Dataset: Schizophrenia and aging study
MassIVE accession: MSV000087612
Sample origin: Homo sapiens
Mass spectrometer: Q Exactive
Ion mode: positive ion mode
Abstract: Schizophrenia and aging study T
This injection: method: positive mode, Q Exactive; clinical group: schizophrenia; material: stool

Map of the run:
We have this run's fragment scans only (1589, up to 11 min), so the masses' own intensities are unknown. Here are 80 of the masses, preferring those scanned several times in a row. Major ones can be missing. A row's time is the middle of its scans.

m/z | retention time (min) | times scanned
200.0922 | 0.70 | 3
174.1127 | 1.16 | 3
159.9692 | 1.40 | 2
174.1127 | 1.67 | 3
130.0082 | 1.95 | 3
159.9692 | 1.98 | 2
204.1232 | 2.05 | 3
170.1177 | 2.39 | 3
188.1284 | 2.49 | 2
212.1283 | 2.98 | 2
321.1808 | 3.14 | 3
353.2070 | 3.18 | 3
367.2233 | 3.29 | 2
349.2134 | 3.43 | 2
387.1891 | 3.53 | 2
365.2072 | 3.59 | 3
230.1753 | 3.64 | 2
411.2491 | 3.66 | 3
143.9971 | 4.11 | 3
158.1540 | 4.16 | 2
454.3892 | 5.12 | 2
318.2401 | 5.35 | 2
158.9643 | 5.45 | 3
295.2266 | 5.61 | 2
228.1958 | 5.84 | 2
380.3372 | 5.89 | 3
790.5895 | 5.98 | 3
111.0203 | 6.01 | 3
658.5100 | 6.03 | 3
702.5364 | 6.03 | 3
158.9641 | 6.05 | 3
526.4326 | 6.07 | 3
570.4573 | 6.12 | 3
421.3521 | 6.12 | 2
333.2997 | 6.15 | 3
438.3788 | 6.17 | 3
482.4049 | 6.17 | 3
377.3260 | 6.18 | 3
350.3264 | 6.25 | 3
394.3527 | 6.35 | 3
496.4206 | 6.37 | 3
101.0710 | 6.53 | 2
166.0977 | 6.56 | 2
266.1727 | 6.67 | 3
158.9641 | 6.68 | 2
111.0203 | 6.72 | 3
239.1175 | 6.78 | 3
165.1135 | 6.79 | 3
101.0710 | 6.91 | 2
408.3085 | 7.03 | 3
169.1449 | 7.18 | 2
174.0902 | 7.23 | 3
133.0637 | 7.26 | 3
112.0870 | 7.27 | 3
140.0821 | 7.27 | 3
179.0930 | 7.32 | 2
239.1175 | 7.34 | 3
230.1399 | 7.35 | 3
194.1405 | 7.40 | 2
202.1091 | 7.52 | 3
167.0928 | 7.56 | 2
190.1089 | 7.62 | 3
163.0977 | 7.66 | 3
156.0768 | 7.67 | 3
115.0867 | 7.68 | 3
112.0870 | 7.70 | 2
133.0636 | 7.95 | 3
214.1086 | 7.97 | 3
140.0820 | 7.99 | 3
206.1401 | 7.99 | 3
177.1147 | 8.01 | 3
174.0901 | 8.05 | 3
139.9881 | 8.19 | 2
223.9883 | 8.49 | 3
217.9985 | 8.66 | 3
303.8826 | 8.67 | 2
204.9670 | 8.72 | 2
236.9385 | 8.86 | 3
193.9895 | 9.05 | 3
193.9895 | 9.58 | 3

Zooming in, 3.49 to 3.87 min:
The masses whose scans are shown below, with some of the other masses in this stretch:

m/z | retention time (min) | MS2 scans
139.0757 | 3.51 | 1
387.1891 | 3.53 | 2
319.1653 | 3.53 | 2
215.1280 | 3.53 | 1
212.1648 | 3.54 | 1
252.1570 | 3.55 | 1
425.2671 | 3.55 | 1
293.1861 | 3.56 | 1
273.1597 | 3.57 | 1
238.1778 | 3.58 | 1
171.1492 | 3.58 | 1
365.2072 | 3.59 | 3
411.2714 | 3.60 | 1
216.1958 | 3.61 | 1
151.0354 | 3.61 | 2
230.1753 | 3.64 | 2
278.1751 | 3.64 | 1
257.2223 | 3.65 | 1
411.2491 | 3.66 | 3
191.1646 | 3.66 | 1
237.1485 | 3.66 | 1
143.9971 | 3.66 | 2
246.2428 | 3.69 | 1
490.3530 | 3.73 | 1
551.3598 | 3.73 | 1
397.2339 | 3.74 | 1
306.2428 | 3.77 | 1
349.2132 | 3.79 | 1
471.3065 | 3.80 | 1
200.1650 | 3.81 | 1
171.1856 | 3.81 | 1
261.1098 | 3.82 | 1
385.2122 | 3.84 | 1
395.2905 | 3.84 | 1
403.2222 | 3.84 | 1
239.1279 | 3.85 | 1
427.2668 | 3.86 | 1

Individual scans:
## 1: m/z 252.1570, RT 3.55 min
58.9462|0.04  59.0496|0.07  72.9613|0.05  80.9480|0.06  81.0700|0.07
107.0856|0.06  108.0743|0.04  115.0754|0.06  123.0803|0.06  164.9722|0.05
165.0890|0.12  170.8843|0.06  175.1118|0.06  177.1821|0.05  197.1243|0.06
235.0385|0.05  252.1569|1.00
Likely formula C12H23NO3 ([M+Na]+, ion C12H23NNaO3+). (p = 0.92). Class: Fatty Acyls. Another ion of the same compound would help confirm this.
Peak formulas, by exact mass:
252.1569 precursor
175.1118 C12H15O+
165.0890 C8H14NaO2+ loss of C4H9NO
123.0803 C8H11O+
115.0754 C6H11O2+ loss of C6H12NNaO
107.0856 C8H11+
81.0700 C6H9+ loss of C6H14NNaO3
59.0496 C3H7O+ loss of C9H16NNaO2

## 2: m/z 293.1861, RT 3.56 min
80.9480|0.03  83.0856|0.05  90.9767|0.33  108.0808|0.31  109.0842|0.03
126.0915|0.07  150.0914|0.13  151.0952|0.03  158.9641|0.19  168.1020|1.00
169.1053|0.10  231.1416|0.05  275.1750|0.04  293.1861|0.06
The ion is C16H25N2O3+. (p = 0.98).
Peak formulas, by exact mass:
293.1861 precursor
168.1020 C9H14NO2+ loss of C7H11NO
150.0914 C9H12NO+ loss of C7H13NO2
126.0915 C7H12NO+ loss of C9H13NO2
108.0808 C7H10N+ loss of C9H15NO3
83.0856 C6H11+

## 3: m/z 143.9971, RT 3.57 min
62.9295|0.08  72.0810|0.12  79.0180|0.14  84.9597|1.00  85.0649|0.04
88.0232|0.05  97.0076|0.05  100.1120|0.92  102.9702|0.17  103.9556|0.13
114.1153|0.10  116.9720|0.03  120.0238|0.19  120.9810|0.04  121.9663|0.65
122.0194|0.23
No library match. No confident formula. Small ions: 79.0180 C5H3O+.

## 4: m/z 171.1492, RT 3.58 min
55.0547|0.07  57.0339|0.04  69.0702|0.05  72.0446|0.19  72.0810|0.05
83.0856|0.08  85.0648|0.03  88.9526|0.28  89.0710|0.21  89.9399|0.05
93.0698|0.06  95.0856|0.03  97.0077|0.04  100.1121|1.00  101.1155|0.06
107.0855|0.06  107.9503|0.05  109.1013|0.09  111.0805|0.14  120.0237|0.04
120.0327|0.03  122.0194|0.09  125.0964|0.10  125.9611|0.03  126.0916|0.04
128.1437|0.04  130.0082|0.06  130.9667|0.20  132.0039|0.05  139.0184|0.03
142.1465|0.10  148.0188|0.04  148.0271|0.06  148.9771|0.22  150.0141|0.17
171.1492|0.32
Likely formula C9H18N2O ([M+H]+, ion C9H19N2O+). (p = 0.84).
Peak formulas, by exact mass:
171.1492 precursor
128.1437 C8H18N+ loss of HNCO
126.0916 C7H12NO+ loss of C2H7N
125.0964 C8H13O+ loss of CH6N2
111.0805 C7H11O+ loss of C2H8N2
109.1013 C8H13+ loss of CH6N2O
107.0855 C8H11+
100.1121 C6H14N+ loss of C3H5NO
93.0698 C7H9+
89.0710 C3H9N2O+ loss of C6H10
83.0856 C6H11+ loss of C3H8N2O
72.0810 C4H10N+ loss of C5H9NO
72.0446 C3H6NO+ loss of C6H13N
69.0702 C5H9+ loss of C4H10N2O
57.0339 C3H5O+ loss of C6H14N2
55.0547 C4H7+ loss of C5H12N2O

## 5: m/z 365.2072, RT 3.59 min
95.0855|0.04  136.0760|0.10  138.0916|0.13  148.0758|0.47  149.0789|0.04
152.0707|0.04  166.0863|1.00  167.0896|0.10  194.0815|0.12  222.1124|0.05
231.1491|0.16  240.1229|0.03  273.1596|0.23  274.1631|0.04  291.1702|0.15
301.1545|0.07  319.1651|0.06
Best ion formula, uncertain: C19H29N2O5+. (p = 0.75).
Peak formulas, by exact mass:
319.1651 C17H23N2O4+ loss of C2H6O
301.1545 C17H21N2O3+
291.1702 C16H23N2O3+ loss of C3H6O2
273.1596 C16H21N2O2+ loss of C3H8O3
231.1491 C14H19N2O+ loss of C5H10O4
222.1124 C12H16NO3+ loss of C7H13NO2
194.0815 C10H12NO3+ loss of C9H17NO2
166.0863 C9H12NO2+ loss of C10H17NO3
152.0707 C8H10NO2+
148.0758 C9H10NO+
138.0916 C8H12NO+
136.0760 C8H10NO+
95.0855 C7H11+

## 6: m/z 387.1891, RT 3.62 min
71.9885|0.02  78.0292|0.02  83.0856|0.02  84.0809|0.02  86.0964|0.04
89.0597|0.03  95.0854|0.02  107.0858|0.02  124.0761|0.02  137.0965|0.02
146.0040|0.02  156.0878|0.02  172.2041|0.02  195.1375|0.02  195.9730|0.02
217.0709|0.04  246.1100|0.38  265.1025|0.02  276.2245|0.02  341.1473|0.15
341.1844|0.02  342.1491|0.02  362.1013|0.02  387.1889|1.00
Best ion formula, uncertain: C19H28N2NaO5+. (p = 0.71).
Peak formulas, by exact mass:
387.1889 precursor
341.1844 C18H26N2NaO3+ loss of CH2O2
341.1473 C17H22N2NaO4+ loss of C2H6O
246.1100 C12H17NNaO3+ loss of C7H11NO2
217.0709 C10H12NNaO3+•
195.1375 C12H19O2+ loss of C7H9N2NaO3
137.0965 C9H13O+
124.0761 C7H10NO+
107.0858 C8H11+
95.0854 C7H11+
86.0964 C5H12N+
84.0809 C5H10N+
83.0856 C6H11+

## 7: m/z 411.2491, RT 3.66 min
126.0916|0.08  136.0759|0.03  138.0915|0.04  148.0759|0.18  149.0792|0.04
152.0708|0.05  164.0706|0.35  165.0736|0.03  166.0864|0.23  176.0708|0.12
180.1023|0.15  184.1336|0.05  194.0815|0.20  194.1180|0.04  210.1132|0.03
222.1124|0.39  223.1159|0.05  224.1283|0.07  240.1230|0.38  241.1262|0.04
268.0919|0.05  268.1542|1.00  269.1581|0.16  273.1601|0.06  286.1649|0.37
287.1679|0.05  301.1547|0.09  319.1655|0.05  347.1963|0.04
Likely formula C21H34N2O6 ([M+H]+, ion C21H35N2O6+). (p = 0.89).
Peak formulas, by exact mass:
347.1963 C19H27N2O4+
286.1649 C14H24NO5+ loss of C7H11NO
268.1542 C14H22NO4+ loss of C7H13NO2
240.1230 C12H18NO4+ loss of C9H17NO2
224.1283 C12H18NO3+ loss of C9H17NO3
222.1124 C12H16NO3+ loss of C9H19NO3
194.1180 C11H16NO2+
194.0815 C10H12NO3+
184.1336 C10H18NO2+
180.1023 C10H14NO2+
176.0708 C10H10NO2+
166.0864 C9H12NO2+
164.0706 C9H10NO2+
152.0708 C8H10NO2+
148.0759 C9H10NO+
126.0916 C7H12NO+

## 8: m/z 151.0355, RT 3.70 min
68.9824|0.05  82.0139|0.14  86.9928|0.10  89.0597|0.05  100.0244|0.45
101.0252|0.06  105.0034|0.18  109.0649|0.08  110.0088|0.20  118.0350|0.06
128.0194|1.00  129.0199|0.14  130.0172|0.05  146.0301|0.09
Probably not a sample metabolite as such: magnesium adduct ion, MgC5H7N2O2+. (p = 0.79)

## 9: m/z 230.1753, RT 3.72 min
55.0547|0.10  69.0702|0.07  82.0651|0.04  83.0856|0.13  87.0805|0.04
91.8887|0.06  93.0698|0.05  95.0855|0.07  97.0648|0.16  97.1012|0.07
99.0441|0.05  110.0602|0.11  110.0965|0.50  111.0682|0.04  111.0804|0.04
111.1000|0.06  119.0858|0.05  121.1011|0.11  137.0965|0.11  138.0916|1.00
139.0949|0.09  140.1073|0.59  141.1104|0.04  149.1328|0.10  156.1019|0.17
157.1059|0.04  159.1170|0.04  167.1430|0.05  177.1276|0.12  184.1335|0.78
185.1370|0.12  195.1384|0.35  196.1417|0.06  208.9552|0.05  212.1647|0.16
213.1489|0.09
Best ion formula, uncertain: C12H24NO3+. (p = 0.78).
Peak formulas, by exact mass:
213.1489 C12H21O3+ loss of NH3
212.1647 C12H22NO2+ loss of H2O
195.1384 C12H19O2+ loss of H2O + NH3
184.1335 C10H18NO2+ loss of C2H6O
177.1276 C12H17O+ loss of 2 H2O + NH3
167.1430 C11H19O+ loss of CH5NO2
156.1019 C8H14NO2+ loss of C4H10O
149.1328 C11H17+
140.1073 C8H14NO+ loss of C4H10O2
137.0965 C9H13O+
121.1011 C9H13+
119.0858 C9H11+
110.0965 C7H12N+ loss of C5H12O3
110.0602 C6H8NO+
99.0441 C5H7O2+ loss of C7H17NO
97.1012 C7H13+ loss of C5H11NO3
97.0648 C6H9O+ loss of C6H15NO2
95.0855 C7H11+ loss of C5H13NO3
93.0698 C7H9+
83.0856 C6H11+ loss of C6H13NO3
69.0702 C5H9+ loss of C7H15NO3
55.0547 C4H7+ loss of C8H17NO3

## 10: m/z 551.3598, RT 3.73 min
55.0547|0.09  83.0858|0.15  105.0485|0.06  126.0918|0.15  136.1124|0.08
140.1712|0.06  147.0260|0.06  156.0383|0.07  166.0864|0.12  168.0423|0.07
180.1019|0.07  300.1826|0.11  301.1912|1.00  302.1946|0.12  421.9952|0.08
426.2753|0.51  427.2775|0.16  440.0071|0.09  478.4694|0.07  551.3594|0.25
Best ion formula, uncertain: C32H47N4O4+. (p = 0.50).
Peak formulas, by exact mass:
551.3594 precursor
426.2753 C25H36N3O3+ loss of C7H11NO
301.1912 C18H25N2O2+
300.1826 C18H24N2O2+•
180.1019 C10H14NO2+
166.0864 C9H12NO2+
136.1124 C9H14N+
126.0918 C7H12NO+
83.0858 C6H11+
55.0547 C4H7+

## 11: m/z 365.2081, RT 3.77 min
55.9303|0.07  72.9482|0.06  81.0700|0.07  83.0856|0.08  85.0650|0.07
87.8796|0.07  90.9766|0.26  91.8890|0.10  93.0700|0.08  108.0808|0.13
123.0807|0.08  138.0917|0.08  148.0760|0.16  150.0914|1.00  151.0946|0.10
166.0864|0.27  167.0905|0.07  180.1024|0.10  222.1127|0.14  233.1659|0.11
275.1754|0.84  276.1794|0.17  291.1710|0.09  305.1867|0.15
Best ion formula, uncertain: C19H29N2O5+. A better scan would help confirm this. (p = 0.54).
Peak formulas, by exact mass:
305.1867 C17H25N2O3+ loss of C2H4O2
291.1710 C16H23N2O3+ loss of C3H6O2
275.1754 C16H23N2O2+ loss of C3H6O3
233.1659 C14H21N2O+ loss of C5H8O4
222.1127 C12H16NO3+ loss of C7H13NO2
180.1024 C10H14NO2+ loss of C9H15NO3
166.0864 C9H12NO2+ loss of C10H17NO3
150.0914 C9H12NO+
148.0760 C9H10NO+
138.0917 C8H12NO+
123.0807 C8H11O+
108.0808 C7H10N+
93.0700 C7H9+
85.0650 C5H9O+
83.0856 C6H11+
81.0700 C6H9+

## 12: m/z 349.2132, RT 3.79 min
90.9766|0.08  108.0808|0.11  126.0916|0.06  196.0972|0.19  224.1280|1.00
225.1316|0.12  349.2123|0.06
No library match. No confident formula. Small ions: 126.0916 C7H12NO+, 108.0808 C7H10N+.

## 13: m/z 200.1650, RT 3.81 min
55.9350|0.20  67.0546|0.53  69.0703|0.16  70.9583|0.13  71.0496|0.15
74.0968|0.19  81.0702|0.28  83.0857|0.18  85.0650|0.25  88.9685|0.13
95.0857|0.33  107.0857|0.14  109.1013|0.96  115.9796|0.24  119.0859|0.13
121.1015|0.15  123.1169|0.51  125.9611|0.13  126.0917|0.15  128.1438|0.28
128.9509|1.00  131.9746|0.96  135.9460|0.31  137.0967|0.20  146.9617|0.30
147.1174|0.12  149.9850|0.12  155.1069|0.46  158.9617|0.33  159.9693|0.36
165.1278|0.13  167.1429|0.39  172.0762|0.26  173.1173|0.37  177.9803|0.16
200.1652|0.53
Best ion formula, uncertain: C11H22NO2+. This spectrum alone may not be enough to confirm it.

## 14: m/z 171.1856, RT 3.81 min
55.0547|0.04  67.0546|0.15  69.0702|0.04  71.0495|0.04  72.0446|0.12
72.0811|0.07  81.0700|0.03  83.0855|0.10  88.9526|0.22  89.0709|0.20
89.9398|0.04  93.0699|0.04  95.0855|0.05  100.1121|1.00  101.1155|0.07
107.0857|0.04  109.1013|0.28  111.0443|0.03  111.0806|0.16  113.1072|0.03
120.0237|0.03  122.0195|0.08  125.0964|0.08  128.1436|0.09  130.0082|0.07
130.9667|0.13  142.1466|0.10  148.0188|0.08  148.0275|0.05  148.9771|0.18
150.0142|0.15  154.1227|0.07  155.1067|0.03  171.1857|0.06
Likely formula C10H22N2 ([M+H]+, ion C10H23N2+). Much of the strong signal is not assigned to this ion.

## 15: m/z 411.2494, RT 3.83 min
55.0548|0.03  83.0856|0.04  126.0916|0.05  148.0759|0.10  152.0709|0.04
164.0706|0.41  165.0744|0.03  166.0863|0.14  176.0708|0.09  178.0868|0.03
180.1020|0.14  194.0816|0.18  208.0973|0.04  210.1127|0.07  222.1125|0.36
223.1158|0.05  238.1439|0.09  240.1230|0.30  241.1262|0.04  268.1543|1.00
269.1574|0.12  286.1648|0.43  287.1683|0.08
Likely formula C21H34N2O6 ([M+H]+, ion C21H35N2O6+). (p = 0.91).
Peak formulas, by exact mass:
286.1648 C14H24NO5+ loss of C7H11NO
268.1543 C14H22NO4+ loss of C7H13NO2
240.1230 C12H18NO4+ loss of C9H17NO2
238.1439 C13H20NO3+ loss of C8H15NO3
222.1125 C12H16NO3+ loss of C9H19NO3
210.1127 C11H16NO3+
194.0816 C10H12NO3+
180.1020 C10H14NO2+
176.0708 C10H10NO2+
166.0863 C9H12NO2+
164.0706 C9H10NO2+
148.0759 C9H10NO+
126.0916 C7H12NO+
83.0856 C6H11+

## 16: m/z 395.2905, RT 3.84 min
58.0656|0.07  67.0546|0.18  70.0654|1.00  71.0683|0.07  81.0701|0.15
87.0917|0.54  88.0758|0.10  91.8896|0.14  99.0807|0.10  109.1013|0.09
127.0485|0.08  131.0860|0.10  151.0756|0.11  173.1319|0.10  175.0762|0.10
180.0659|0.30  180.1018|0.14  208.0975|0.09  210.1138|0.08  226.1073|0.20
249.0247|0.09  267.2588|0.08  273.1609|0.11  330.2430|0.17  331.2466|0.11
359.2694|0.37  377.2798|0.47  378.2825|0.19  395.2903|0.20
The ion is C22H39N2O4+. (p = 0.99).
Peak formulas, by exact mass:
395.2903 precursor
377.2798 C22H37N2O3+ loss of H2O
359.2694 C22H35N2O2+ loss of 2 H2O
330.2430 C21H32NO2+
226.1073 C11H16NO4+ loss of C11H23N
208.0975 C11H14NO3+ loss of C11H25NO
180.1018 C10H14NO2+
180.0659 C9H10NO3+
175.0762 C11H11O2+
173.1319 C13H17+
151.0756 C9H11O2+
131.0860 C10H11+
109.1013 C8H13+
99.0807 C6H11O+
88.0758 C4H10NO+
87.0917 C4H11N2+
81.0701 C6H9+
70.0654 C4H8N+
67.0546 C5H7+
58.0656 C3H8N+

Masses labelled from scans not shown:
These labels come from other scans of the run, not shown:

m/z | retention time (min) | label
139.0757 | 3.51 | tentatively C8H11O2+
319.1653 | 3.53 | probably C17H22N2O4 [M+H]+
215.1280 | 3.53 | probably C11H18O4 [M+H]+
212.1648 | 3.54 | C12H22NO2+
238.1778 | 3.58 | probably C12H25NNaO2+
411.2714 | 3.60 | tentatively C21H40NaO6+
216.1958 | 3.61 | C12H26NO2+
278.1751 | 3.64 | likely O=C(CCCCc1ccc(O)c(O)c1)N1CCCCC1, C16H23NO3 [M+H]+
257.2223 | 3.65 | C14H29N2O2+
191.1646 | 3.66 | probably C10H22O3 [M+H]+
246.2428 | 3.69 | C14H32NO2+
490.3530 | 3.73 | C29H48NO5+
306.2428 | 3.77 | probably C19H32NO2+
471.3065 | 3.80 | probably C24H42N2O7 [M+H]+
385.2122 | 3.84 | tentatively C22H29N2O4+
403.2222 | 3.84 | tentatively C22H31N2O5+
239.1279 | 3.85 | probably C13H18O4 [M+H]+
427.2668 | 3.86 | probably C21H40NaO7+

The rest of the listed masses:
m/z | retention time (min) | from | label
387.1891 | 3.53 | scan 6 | tentatively C19H28N2NaO5+
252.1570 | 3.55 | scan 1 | probably C12H23NO3 [M+Na]+
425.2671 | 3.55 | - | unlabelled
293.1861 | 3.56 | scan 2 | C16H25N2O3+
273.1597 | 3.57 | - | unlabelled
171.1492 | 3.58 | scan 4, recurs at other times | probably C9H18N2O [M+H]+ (perhaps background, or a peak's tail)
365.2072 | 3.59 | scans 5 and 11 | tentatively C19H29N2O5+
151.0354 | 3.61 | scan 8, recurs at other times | probably a magnesium adduct ion (perhaps background, or a peak's tail)
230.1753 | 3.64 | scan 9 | tentatively C12H24NO3+
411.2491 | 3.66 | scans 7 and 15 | probably C21H34N2O6 [M+H]+
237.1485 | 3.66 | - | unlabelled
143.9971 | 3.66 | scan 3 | unlabelled
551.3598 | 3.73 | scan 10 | tentatively C32H47N4O4+
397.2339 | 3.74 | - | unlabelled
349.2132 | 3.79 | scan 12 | unlabelled
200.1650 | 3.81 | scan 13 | tentatively C11H22NO2+
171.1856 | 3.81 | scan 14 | probably C10H22N2 [M+H]+ (the spectrum may be mixed)
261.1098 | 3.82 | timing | probably [M+Na]+ of the molecule that gives 239.1279 (C13H18O4)
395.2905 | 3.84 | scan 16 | C22H39N2O4+

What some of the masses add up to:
- At 3.85 min, 2 masses probably come from one molecule, C13H18O4: 239.1279 [M+H]+ and 261.1098 [M+Na]+.